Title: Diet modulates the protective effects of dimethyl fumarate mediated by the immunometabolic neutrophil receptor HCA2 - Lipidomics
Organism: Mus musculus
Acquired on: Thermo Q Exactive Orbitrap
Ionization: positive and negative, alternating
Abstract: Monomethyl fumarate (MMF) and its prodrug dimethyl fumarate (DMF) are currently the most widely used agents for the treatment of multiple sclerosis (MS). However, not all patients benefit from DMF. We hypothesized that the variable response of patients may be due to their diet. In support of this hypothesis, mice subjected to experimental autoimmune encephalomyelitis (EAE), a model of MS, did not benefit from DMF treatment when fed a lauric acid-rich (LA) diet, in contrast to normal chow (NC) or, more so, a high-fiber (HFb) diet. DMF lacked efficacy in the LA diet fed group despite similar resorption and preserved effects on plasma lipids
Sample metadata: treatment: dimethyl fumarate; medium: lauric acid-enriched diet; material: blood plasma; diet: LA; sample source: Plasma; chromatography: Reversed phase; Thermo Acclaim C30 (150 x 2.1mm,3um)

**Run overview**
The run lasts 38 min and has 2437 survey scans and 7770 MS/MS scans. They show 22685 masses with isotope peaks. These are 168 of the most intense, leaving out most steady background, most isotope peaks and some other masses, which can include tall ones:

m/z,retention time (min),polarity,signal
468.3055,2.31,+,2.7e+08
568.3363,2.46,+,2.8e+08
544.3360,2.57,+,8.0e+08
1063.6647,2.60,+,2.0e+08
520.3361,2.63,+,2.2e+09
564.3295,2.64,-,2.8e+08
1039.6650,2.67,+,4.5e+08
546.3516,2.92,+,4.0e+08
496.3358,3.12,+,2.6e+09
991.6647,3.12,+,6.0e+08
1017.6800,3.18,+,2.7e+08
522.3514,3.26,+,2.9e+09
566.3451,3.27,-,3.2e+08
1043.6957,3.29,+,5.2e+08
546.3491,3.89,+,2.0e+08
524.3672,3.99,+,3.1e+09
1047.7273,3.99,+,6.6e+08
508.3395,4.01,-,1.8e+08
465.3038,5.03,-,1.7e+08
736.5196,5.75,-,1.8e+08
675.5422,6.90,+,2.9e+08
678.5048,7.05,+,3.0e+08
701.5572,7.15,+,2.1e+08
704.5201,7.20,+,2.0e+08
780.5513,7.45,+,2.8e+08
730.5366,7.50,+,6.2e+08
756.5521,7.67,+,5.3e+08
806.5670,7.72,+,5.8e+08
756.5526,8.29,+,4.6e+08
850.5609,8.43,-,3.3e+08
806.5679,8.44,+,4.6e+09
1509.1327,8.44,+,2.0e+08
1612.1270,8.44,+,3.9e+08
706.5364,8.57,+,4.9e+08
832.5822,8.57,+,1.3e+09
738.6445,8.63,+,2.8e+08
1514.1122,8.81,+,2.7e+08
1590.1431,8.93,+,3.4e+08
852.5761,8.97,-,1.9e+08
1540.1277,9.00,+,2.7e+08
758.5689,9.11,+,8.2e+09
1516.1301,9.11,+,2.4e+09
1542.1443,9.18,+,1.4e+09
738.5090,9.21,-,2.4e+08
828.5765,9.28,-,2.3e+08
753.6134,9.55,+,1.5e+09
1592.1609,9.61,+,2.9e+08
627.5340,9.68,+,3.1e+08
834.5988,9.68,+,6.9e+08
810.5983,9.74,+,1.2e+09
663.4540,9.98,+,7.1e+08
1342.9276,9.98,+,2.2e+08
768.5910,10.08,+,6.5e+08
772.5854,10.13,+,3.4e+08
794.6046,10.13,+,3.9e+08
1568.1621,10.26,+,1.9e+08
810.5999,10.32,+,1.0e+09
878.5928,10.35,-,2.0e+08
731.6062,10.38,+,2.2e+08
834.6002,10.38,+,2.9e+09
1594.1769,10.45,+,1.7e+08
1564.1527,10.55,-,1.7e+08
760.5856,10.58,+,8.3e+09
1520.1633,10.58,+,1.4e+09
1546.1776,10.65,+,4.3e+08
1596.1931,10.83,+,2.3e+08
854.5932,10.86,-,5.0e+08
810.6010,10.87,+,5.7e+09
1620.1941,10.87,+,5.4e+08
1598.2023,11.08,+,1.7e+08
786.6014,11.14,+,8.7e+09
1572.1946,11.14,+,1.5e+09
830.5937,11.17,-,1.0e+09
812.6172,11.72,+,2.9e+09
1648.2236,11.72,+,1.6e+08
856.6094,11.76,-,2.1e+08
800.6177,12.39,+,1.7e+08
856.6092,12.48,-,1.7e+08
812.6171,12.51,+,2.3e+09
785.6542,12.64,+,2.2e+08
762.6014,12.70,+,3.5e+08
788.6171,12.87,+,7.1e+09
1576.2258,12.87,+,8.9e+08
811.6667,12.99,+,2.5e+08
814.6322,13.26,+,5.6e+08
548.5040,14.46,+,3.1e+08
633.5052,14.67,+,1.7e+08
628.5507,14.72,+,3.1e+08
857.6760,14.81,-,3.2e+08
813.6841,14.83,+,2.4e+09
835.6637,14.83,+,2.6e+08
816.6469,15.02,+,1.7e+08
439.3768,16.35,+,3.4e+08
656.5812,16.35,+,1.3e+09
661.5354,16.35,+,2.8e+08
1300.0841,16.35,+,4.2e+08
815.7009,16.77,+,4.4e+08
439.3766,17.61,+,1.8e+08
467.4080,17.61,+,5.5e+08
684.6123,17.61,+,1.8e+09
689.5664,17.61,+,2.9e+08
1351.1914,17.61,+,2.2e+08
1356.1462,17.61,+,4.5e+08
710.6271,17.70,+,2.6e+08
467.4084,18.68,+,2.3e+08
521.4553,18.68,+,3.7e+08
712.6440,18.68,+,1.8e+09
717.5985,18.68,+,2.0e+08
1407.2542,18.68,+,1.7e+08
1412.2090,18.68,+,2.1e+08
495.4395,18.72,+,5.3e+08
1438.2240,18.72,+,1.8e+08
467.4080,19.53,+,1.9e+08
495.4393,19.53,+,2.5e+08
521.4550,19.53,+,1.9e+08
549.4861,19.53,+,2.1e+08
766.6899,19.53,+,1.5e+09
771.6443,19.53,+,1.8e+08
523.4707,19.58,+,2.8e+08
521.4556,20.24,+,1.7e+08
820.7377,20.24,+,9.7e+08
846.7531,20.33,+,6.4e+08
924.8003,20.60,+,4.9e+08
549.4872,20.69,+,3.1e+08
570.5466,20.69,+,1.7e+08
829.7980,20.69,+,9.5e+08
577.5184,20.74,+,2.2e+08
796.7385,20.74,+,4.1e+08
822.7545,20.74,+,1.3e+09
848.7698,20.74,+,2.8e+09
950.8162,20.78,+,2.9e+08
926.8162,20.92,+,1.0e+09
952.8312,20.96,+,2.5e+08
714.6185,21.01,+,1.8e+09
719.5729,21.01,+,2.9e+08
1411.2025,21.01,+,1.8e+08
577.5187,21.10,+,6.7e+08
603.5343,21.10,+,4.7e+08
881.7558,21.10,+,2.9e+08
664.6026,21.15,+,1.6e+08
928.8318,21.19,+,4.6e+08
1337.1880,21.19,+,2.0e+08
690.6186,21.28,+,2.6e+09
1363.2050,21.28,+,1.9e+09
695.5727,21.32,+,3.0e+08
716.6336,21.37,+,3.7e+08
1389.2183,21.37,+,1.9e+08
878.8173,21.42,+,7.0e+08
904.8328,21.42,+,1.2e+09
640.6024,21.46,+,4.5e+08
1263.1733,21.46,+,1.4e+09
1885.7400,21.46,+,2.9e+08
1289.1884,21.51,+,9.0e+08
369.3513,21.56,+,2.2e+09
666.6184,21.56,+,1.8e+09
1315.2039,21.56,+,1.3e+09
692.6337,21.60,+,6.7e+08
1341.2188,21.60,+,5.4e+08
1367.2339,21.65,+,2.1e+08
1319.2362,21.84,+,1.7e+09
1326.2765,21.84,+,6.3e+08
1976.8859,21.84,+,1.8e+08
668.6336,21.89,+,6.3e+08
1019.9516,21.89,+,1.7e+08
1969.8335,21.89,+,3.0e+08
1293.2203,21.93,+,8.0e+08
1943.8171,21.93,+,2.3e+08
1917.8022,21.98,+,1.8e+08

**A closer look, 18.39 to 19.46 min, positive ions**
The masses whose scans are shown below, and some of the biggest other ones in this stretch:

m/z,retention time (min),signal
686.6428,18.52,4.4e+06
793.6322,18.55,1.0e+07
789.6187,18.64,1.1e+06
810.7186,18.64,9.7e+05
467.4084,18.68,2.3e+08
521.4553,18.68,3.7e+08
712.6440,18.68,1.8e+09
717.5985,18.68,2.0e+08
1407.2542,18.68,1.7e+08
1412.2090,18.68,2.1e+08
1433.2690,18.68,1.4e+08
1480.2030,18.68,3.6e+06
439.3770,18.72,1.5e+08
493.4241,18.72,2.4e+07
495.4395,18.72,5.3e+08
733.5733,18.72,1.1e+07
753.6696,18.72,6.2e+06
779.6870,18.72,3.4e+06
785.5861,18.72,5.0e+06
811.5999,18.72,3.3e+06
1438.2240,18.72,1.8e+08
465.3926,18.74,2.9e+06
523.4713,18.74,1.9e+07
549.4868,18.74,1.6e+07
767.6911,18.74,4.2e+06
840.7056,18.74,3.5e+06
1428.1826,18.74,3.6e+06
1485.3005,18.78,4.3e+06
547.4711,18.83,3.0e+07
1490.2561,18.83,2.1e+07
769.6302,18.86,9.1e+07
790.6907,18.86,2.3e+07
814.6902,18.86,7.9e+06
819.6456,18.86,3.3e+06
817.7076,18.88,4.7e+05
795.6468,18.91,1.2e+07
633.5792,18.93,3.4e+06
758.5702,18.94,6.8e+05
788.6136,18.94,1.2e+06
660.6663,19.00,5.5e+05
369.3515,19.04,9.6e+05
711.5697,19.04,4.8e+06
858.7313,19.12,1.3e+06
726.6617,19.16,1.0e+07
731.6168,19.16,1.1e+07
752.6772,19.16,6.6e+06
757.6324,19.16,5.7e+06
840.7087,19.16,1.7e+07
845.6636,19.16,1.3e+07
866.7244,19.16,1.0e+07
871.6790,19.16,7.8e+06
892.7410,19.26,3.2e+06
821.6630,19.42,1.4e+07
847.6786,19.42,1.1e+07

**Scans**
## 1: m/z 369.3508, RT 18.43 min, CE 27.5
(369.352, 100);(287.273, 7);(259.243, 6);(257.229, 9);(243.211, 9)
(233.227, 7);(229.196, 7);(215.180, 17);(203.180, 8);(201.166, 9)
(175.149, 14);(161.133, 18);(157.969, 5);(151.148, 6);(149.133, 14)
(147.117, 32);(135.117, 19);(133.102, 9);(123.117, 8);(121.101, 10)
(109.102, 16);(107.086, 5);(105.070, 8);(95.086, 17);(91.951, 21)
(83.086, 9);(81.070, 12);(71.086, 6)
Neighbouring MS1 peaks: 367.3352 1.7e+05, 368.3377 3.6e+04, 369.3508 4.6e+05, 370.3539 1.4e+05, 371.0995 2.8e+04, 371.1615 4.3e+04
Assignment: Composition C27H45+; not identified further. Estimated probability 1.00. Likely class: Steroids and steroid derivatives. May be an in-source fragment.
Peak assignments:
  71.086: C5H11+
  81.070: C6H9+
  83.086: C6H11+
  95.086: C7H11+
  105.070: C8H9+
  107.086: C8H11+
  109.102: C8H13+
  121.101: C9H13+
  123.117: C9H15+
  133.102: C10H13+
  135.117: C10H15+
  147.117: C11H15+
  149.133: C11H17+
  151.148: C11H19+
  161.133: C12H17+
  175.149: C13H19+
  201.166: C15H21+
  203.180: C15H23+
  215.180: C16H23+
  229.196: C17H25+
  233.227: C17H29+
  243.211: C18H27+
  257.229: C19H29+
  259.243: C19H31+
  287.273: C21H35+ (loss of C6H10)
  369.352: C27H45+ (precursor)

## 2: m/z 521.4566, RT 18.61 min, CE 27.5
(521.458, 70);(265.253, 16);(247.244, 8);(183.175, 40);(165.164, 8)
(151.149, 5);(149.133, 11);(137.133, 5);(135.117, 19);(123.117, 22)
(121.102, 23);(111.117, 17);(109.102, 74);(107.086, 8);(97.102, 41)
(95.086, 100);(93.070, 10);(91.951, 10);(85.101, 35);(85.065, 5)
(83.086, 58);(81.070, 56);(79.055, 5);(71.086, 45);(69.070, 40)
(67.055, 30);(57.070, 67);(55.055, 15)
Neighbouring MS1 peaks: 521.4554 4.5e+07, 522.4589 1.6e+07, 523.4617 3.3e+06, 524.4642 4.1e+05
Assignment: Likely formula C33H62O5 ([M+H-H2O]+, ion C33H61O4+). Estimated probability 0.97. Likely class: Glycerolipids.
Peak assignments:
  55.055: C4H7+
  57.070: C4H9+
  67.055: C5H7+
  69.070: C5H9+
  71.086: C5H11+
  79.055: C6H7+
  81.070: C6H9+
  83.086: C6H11+
  85.065: C5H9O+
  85.101: C6H13+
  93.070: C7H9+
  95.086: C7H11+
  97.102: C7H13+
  107.086: C8H11+
  109.102: C8H13+
  111.117: C8H15+
  121.102: C9H13+
  123.117: C9H15+
  135.117: C10H15+
  137.133: C10H17+
  149.133: C11H17+
  151.149: C11H19+
  165.164: C12H21+
  183.175: C12H23O+
  247.244: C18H31+
  265.253: C18H33O+
  521.458: C33H61O4+ (precursor)

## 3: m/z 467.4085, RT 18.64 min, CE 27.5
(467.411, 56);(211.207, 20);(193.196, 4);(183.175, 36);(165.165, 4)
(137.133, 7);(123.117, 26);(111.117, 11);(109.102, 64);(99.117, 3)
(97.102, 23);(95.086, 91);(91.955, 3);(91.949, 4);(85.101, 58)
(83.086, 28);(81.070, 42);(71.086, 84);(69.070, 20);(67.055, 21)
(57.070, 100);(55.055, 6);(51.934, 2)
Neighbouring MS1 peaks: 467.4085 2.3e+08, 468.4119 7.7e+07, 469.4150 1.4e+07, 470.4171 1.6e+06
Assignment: Tentative composition C29H55O4+.
Peak assignments:
  55.055: C4H7+
  57.070: C4H9+
  67.055: C5H7+
  69.070: C5H9+
  71.086: C5H11+
  81.070: C6H9+
  83.086: C6H11+
  85.101: C6H13+
  95.086: C7H11+
  97.102: C7H13+
  109.102: C8H13+
  111.117: C8H15+
  123.117: C9H15+
  137.133: C10H17+
  183.175: C12H23O+
  211.207: C14H27O+
  467.411: C29H55O4+ (precursor)

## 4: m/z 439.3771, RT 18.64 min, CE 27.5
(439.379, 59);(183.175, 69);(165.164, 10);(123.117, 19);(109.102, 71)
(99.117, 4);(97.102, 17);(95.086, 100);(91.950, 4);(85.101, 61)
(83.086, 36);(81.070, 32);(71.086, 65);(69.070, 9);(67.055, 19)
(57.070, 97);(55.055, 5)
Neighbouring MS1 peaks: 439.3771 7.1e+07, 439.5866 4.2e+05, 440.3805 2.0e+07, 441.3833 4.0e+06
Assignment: Likely formula C27H52O5 ([M+H-H2O]+, ion C27H51O4+). Estimated probability 0.93. Likely class: Glycerolipids.
Peak assignments:
  55.055: C4H7+
  57.070: C4H9+
  67.055: C5H7+
  69.070: C5H9+
  71.086: C5H11+
  81.070: C6H9+
  83.086: C6H11+
  85.101: C6H13+
  95.086: C7H11+
  97.102: C7H13+
  109.102: C8H13+
  123.117: C9H15+
  165.164: C12H21+
  183.175: C12H23O+
  439.379: C27H51O4+ (precursor)

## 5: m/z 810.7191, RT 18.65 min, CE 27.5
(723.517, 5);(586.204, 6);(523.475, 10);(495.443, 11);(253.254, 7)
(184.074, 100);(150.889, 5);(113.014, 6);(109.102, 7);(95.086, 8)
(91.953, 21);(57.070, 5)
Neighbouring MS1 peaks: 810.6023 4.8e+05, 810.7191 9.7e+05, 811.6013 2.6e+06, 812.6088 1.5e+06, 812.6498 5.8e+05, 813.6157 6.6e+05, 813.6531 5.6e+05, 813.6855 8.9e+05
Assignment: By mass alone: 109.102 C8H13+, 57.070 C4H9+.

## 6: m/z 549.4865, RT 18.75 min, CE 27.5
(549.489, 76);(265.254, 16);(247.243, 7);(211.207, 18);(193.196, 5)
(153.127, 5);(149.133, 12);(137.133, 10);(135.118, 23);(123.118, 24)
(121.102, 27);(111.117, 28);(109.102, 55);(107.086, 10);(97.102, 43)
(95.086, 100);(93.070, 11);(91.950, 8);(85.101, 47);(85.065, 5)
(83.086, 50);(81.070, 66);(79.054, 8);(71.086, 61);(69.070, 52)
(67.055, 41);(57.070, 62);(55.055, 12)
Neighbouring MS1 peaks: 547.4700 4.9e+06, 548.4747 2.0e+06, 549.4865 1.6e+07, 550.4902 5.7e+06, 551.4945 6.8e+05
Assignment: Likely formula C35H66O5 ([M+H-H2O]+, ion C35H65O4+). Estimated probability 0.96. Likely class: Glycerolipids.
Peak assignments:
  55.055: C4H7+
  57.070: C4H9+
  67.055: C5H7+
  69.070: C5H9+
  71.086: C5H11+
  79.054: C6H7+
  81.070: C6H9+
  83.086: C6H11+
  85.065: C5H9O+
  85.101: C6H13+
  93.070: C7H9+
  95.086: C7H11+
  97.102: C7H13+
  107.086: C8H11+
  109.102: C8H13+
  111.117: C8H15+
  121.102: C9H13+
  123.118: C9H15+
  135.118: C10H15+
  137.133: C10H17+
  149.133: C11H17+
  153.127: C10H17O+
  193.196: C14H25+
  211.207: C14H27O+
  247.243: C18H31+
  265.254: C18H33O+
  549.489: C35H65O4+ (precursor)

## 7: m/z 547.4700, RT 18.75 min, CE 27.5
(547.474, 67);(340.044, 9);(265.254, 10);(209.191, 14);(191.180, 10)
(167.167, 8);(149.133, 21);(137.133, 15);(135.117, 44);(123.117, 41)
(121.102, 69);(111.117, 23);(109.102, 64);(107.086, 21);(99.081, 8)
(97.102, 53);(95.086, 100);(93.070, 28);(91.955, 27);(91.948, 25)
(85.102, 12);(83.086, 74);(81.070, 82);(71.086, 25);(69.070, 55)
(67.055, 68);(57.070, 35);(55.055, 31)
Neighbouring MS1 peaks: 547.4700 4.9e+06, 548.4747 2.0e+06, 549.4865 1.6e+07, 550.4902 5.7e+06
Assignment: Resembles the [M+H-H2O]+ spectrum of DG 34:1 (m/z 577.5190); the precursor differs by -C2H6. Ion formula C35H63O4+. The scaffold is a hypothesis.
Peak assignments:
  55.055: C4H7+
  57.070: C4H9+
  67.055: C5H7+
  69.070: C5H9+
  71.086: C5H11+
  81.070: C6H9+
  83.086: C6H11+
  85.102: C6H13+
  93.070: C7H9+
  95.086: C7H11+
  97.102: C7H13+
  99.081: C6H11O+
  107.086: C8H11+
  109.102: C8H13+
  111.117: C8H15+
  121.102: C9H13+
  123.117: C9H15+
  135.117: C10H15+
  137.133: C10H17+
  149.133: C11H17+
  209.191: C14H25O+
  265.254: C18H33O+
  547.474: C35H63O4+ (precursor)

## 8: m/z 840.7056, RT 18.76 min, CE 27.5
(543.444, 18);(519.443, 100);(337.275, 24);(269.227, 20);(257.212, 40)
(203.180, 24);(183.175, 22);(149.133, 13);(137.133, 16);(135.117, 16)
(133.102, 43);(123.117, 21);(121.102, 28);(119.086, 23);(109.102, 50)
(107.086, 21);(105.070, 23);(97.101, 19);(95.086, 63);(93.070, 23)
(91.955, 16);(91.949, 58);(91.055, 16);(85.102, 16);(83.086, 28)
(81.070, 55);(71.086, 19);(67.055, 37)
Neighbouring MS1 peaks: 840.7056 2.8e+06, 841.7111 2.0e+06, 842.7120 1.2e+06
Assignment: Likely formula C53H90O6 ([M+NH4]+, ion C53H94NO6+). Estimated probability 0.97. Likely class: Glycerolipids.
Peak assignments:
  67.055: C5H7+
  71.086: C5H11+
  81.070: C6H9+
  83.086: C6H11+
  85.102: C6H13+
  91.055: C7H7+
  93.070: C7H9+
  95.086: C7H11+
  97.101: C7H13+
  105.070: C8H9+
  107.086: C8H11+
  109.102: C8H13+
  119.086: C9H11+
  121.102: C9H13+
  123.117: C9H15+
  133.102: C10H13+
  135.117: C10H15+
  137.133: C10H17+
  149.133: C11H17+
  183.175: C12H23O+
  203.180: C15H23+
  257.212: C15H29O3+
  269.227: C20H29+
  337.275: C21H37O3+
  519.443: C33H59O4+
  543.444: C35H59O4+

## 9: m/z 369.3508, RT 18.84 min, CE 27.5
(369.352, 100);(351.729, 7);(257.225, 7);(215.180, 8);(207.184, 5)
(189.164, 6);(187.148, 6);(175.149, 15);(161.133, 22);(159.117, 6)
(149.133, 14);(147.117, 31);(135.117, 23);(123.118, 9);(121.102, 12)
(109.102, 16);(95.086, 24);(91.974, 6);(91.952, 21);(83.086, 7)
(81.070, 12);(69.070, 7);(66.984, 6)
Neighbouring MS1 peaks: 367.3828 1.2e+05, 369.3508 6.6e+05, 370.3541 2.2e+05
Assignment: Composition C27H45+; not identified further. Estimated probability 1.00. Likely class: Steroids and steroid derivatives. May be an in-source fragment.
Peak assignments:
  69.070: C5H9+
  81.070: C6H9+
  83.086: C6H11+
  95.086: C7H11+
  109.102: C8H13+
  121.102: C9H13+
  123.118: C9H15+
  135.117: C10H15+
  147.117: C11H15+
  149.133: C11H17+
  159.117: C12H15+
  161.133: C12H17+
  175.149: C13H19+
  187.148: C14H19+
  189.164: C14H21+
  215.180: C16H23+
  257.225: C19H29+
  369.352: C27H45+ (precursor)

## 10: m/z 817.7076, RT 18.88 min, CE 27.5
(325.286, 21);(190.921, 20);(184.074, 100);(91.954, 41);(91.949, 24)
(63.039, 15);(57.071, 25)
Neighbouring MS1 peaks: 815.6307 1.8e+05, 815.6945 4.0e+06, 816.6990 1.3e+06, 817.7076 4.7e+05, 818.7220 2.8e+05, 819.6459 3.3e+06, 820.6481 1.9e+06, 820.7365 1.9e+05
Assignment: Tentative composition C47H96N2O6P+. The selected precursor is its M+2 isotope peak. Estimated probability 0.54.

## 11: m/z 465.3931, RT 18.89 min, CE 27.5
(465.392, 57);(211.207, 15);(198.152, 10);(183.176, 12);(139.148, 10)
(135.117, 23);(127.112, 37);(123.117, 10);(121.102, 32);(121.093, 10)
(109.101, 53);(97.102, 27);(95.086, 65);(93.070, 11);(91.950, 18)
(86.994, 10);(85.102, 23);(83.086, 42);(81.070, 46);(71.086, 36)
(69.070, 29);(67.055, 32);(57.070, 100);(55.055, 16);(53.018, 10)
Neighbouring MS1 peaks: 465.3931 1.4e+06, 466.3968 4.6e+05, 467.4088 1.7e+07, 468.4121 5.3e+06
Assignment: Likely formula C29H54O5 ([M+H-H2O]+, ion C29H53O4+). Estimated probability 0.95. Likely class: Glycerolipids.
Peak assignments:
  55.055: C4H7+
  57.070: C4H9+
  67.055: C5H7+
  69.070: C5H9+
  71.086: C5H11+
  81.070: C6H9+
  83.086: C6H11+
  85.102: C6H13+
  93.070: C7H9+
  95.086: C7H11+
  97.102: C7H13+
  109.101: C8H13+
  121.102: C9H13+
  123.117: C9H15+
  127.112: C8H15O+
  135.117: C10H15+
  139.148: C10H19+
  183.176: C12H23O+
  211.207: C14H27O+
  465.392: C29H53O4+ (precursor)

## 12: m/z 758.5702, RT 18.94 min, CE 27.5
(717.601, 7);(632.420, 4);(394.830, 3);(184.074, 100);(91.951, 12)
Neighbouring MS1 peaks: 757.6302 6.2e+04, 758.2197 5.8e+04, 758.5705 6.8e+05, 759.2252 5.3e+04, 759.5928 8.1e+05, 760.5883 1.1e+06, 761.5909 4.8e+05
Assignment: Level 3: PC 34:2 | C42H80NO8P | [M+H]+.
Peak assignments:
  184.074: C5H15NO4P+

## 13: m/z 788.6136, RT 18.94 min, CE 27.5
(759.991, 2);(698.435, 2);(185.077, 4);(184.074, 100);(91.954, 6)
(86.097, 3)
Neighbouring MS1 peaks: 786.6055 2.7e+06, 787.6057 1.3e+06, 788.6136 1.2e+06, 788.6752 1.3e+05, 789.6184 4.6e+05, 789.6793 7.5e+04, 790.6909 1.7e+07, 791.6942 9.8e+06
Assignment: [M+H]+ of PC 36:1, C44H86NO8P (rule-based lipid annotation). Only the total of carbons and double bonds is known.
Peak assignments:
  184.074: C5H15NO4P+

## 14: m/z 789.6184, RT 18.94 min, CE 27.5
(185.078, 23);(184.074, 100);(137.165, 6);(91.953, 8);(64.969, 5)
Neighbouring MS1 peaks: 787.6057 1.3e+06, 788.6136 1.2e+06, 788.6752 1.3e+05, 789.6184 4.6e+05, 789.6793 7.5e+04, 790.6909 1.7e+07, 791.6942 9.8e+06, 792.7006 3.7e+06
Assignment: Lipid PC 36:1 (C44H86NO8P, [M+H]+); chains and positions are not fixed. The selected precursor is its M+1 isotope peak. Estimated probability 0.91.

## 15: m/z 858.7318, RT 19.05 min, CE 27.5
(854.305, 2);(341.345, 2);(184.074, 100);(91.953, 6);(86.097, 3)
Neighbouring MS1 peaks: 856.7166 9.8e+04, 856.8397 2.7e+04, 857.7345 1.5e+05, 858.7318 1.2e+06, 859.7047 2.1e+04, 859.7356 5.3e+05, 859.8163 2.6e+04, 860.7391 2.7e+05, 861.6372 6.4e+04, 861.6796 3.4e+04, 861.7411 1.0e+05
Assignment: Level 3: PC O-42:1 | C50H100NO7P | [M+H]+.
Peak assignments:
  184.074: C5H15NO4P+

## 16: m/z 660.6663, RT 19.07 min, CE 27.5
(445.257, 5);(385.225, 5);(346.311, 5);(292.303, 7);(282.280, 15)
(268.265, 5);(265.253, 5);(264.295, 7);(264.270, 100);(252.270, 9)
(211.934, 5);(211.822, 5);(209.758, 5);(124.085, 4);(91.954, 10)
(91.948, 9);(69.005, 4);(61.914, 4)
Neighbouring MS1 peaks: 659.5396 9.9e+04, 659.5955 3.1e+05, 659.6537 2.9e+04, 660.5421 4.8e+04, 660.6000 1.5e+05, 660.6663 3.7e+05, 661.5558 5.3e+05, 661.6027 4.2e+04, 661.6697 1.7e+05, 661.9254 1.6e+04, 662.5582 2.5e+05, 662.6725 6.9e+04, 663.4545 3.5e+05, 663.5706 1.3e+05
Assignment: ceramide; Cer 18:1;O2/26:0; C44H87NO3; [M+H-H2O]+.
Peak assignments:
  252.270: C17H34N+
  264.270: C18H34N+
  265.253: C18H33O+
  268.265: C17H34NO+
  282.280: C18H36NO+
  292.303: C20H38N+
  346.311: C23H40NO+

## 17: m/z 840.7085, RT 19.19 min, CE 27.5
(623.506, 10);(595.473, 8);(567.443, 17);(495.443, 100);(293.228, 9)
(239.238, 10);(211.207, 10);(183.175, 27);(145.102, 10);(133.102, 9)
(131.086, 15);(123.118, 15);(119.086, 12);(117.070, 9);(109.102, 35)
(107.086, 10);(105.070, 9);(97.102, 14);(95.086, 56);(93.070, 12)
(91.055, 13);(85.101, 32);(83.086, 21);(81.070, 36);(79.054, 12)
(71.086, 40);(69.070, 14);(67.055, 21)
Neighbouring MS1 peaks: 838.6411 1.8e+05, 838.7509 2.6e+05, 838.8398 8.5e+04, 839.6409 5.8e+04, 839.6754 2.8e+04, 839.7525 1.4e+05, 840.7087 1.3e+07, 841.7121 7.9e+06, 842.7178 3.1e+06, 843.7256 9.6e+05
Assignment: Lipid: TG 50:6 (C53H90O6, [M+NH4]+).
Peak assignments:
  67.055: C5H7+
  69.070: C5H9+
  71.086: C5H11+
  79.054: C6H7+
  81.070: C6H9+
  83.086: C6H11+
  85.101: C6H13+
  91.055: C7H7+
  93.070: C7H9+
  95.086: C7H11+
  97.102: C7H13+
  105.070: C8H9+
  107.086: C8H11+
  109.102: C8H13+
  117.070: C9H9+
  119.086: C9H11+
  123.118: C9H15+
  131.086: C10H11+
  133.102: C10H13+
  145.102: C11H13+
  183.175: C12H23O+
  211.207: C14H27O+
  239.238: C16H31O+
  293.228: C22H29+
  495.443: C31H59O4+
  567.443: C37H59O4+
  595.473: C39H63O4+
  623.506: C41H67O4+

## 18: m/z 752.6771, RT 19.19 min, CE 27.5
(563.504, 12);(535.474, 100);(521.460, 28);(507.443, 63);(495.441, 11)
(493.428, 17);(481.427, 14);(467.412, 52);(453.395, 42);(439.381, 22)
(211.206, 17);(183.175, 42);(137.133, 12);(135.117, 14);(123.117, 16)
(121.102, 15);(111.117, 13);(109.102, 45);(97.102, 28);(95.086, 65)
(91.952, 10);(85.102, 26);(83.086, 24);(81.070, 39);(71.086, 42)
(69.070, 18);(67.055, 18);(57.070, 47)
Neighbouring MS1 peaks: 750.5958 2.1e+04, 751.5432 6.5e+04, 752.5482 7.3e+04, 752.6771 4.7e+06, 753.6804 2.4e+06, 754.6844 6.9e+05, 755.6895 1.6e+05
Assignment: Level 3: TG 43:1 | C46H86O6 | [M+NH4]+.
Peak assignments:
  57.070: C4H9+
  67.055: C5H7+
  69.070: C5H9+
  71.086: C5H11+
  81.070: C6H9+
  83.086: C6H11+
  85.102: C6H13+
  95.086: C7H11+
  97.102: C7H13+
  109.102: C8H13+
  111.117: C8H15+
  121.102: C9H13+
  123.117: C9H15+
  135.117: C10H15+
  137.133: C10H17+
  183.175: C12H23O+
  211.206: C14H27O+
  439.381: C27H51O4+
  453.395: C28H53O4+
  467.412: C29H55O4+
  481.427: C30H57O4+
  493.428: C31H57O4+
  495.441: C31H59O4+
  507.443: C32H59O4+
  521.460: C33H61O4+
  535.474: C34H63O4+
  563.504: C36H67O4+

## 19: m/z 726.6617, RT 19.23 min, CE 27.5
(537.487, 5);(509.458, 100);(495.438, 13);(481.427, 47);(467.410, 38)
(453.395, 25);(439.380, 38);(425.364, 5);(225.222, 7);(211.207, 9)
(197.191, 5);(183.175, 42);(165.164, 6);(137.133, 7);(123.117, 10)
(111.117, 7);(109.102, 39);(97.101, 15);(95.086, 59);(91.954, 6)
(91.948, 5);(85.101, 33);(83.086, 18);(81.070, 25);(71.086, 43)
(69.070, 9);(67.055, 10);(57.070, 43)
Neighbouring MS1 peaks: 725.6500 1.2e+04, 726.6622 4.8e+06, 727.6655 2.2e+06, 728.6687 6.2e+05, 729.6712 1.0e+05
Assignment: Level 3: TG 41:0 | C44H84O6 | [M+NH4]+.
Peak assignments:
  57.070: C4H9+
  67.055: C5H7+
  69.070: C5H9+
  71.086: C5H11+
  81.070: C6H9+
  83.086: C6H11+
  85.101: C6H13+
  95.086: C7H11+
  97.101: C7H13+
  109.102: C8H13+
  111.117: C8H15+
  123.117: C9H15+
  137.133: C10H17+
  165.164: C12H21+
  183.175: C12H23O+
  197.191: C13H25O+
  211.207: C14H27O+
  225.222: C15H29O+
  425.364: C26H49O4+
  439.380: C27H51O4+
  453.395: C28H53O4+
  467.410: C29H55O4+
  481.427: C30H57O4+
  495.438: C31H59O4+
  509.458: C32H61O4+
  537.487: C34H65O4+

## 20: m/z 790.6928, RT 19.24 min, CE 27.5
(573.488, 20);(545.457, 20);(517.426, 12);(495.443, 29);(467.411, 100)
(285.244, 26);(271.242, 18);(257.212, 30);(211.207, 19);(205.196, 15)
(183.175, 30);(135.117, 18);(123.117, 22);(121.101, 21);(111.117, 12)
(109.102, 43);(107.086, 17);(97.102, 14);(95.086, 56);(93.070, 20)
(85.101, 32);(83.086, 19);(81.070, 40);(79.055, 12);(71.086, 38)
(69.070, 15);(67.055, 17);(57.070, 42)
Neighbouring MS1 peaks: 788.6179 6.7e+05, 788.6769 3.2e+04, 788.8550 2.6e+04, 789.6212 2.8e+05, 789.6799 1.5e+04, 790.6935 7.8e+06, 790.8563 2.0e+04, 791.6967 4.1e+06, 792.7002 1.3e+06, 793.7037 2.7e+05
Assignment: Level 3: TG 46:3 | C49H88O6 | [M+NH4]+.
Peak assignments:
  57.070: C4H9+
  67.055: C5H7+
  69.070: C5H9+
  71.086: C5H11+
  79.055: C6H7+
  81.070: C6H9+
  83.086: C6H11+
  85.101: C6H13+
  93.070: C7H9+
  95.086: C7H11+
  97.102: C7H13+
  107.086: C8H11+
  109.102: C8H13+
  111.117: C8H15+
  121.101: C9H13+
  123.117: C9H15+
  135.117: C10H15+
  183.175: C12H23O+
  205.196: C15H25+
  211.207: C14H27O+
  257.212: C15H29O3+
  271.242: C20H31+
  285.244: C17H33O3+
  467.411: C29H55O4+
  495.443: C31H59O4+
  517.426: C33H57O4+
  545.457: C35H61O4+
  573.488: C37H65O4+

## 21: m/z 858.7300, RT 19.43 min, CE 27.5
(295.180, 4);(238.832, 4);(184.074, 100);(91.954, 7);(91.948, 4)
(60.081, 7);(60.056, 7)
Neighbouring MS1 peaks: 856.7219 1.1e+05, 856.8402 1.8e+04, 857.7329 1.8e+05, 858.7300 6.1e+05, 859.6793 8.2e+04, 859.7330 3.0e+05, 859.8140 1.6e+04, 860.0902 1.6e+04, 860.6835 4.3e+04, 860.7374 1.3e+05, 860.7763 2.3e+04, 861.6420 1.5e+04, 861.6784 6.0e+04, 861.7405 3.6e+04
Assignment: ether phosphatidylcholine; PC O-42:1; C50H100NO7P; [M+H]+.
Peak assignments:
  60.081: C3H10N+
  184.074: C5H15NO4P+

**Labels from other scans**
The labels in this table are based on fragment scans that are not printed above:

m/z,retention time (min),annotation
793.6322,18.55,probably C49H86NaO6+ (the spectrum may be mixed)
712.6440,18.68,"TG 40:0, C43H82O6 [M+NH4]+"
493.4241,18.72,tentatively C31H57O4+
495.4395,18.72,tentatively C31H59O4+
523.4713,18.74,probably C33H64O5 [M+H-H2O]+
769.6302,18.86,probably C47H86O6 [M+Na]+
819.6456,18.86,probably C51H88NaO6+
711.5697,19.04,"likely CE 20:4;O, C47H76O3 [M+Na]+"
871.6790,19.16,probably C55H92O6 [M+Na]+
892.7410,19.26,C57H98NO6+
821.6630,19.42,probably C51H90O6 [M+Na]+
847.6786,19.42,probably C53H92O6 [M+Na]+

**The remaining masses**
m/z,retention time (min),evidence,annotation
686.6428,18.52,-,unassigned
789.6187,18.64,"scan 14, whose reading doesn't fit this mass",unassigned
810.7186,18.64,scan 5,unassigned
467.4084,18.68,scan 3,tentatively C29H55O4+
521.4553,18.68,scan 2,probably C33H62O5 [M+H-H2O]+
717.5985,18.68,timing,probably [M+Na]+ of the molecule that gives 712.6440 (TG 40:0)
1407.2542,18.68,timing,probably [2M+NH4]+ of the molecule that gives 712.6440 (TG 40:0)
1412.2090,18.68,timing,probably [2M+Na]+ of the molecule that gives 712.6440 (TG 40:0)
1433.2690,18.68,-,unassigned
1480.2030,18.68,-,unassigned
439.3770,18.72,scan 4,probably C27H52O5 [M+H-H2O]+
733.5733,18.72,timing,probably [M+K]+ of the molecule that gives 712.6440 (TG 40:0)
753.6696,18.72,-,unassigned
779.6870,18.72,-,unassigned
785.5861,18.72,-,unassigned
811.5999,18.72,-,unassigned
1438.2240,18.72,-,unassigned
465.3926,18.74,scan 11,probably C29H54O5 [M+H-H2O]+
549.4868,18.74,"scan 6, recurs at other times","probably C35H66O5 [M+H-H2O]+ (perhaps background, or a peak's tail)"
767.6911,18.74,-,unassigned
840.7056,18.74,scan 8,probably C53H90O6 [M+NH4]+
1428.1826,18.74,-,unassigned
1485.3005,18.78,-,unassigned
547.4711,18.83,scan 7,C35H63O4+
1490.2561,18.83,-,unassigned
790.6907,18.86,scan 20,"TG 46:3, C49H88O6 [M+NH4]+"
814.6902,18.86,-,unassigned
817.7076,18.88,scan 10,perhaps an isotope peak of C47H96N2O6P+
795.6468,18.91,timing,probably [M+Na]+ of the molecule that gives 790.6907 (TG 46:3)
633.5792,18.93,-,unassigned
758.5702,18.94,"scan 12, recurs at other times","PC 34:2, C42H80NO8P [M+H]+ (perhaps background, or a peak's tail)"
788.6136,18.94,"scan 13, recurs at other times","PC 36:1, C44H86NO8P [M+H]+ (perhaps background, or a peak's tail)"
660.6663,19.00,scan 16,"Cer 18:1;O2/26:0, C44H87NO3 [M+H-H2O]+"
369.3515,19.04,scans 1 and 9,C27H45+
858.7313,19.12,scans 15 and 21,"PC O-42:1, C50H100NO7P [M+H]+"
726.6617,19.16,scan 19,"TG 41:0, C44H84O6 [M+NH4]+"
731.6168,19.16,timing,probably [M+Na]+ of the molecule that gives 726.6617 (TG 41:0)
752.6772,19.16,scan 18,"TG 43:1, C46H86O6 [M+NH4]+"
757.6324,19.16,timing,probably [M+Na]+ of the molecule that gives 752.6772 (TG 43:1)
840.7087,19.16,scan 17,"TG 50:6, C53H90O6 [M+NH4]+"
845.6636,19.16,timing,probably [M+Na]+ of the molecule that gives 840.7087 (TG 50:6)
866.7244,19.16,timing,probably [M+NH4]+ of the molecule that gives 871.6790 (C55H92O6)

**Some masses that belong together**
- At 18.68 min, 5 masses probably come from one molecule, TG 40:0 (C43H82O6): 712.6440 [M+NH4]+, 717.5985 [M+Na]+, 733.5733 [M+K]+, 1412.2090 [2M+Na]+ and 1407.2542 [2M+NH4]+.
- At 18.86 min, 2 masses probably come from one molecule, TG 46:3 (C49H88O6): 790.6907 [M+NH4]+ and 795.6468 [M+Na]+.
- At 19.16 min, 2 masses probably come from one molecule, TG 50:6 (C53H90O6): 840.7087 [M+NH4]+ and 845.6636 [M+Na]+.
- At 19.16 min, 2 masses probably come from one molecule, TG 41:0 (C44H84O6): 726.6617 [M+NH4]+ and 731.6168 [M+Na]+.
- At 19.16 min, 2 masses probably come from one molecule, TG 43:1 (C46H86O6): 752.6772 [M+NH4]+ and 757.6324 [M+Na]+.
- At 19.16 min, 2 masses probably come from one molecule, C55H92O6: 871.6790 [M+Na]+ and 866.7244 [M+NH4]+.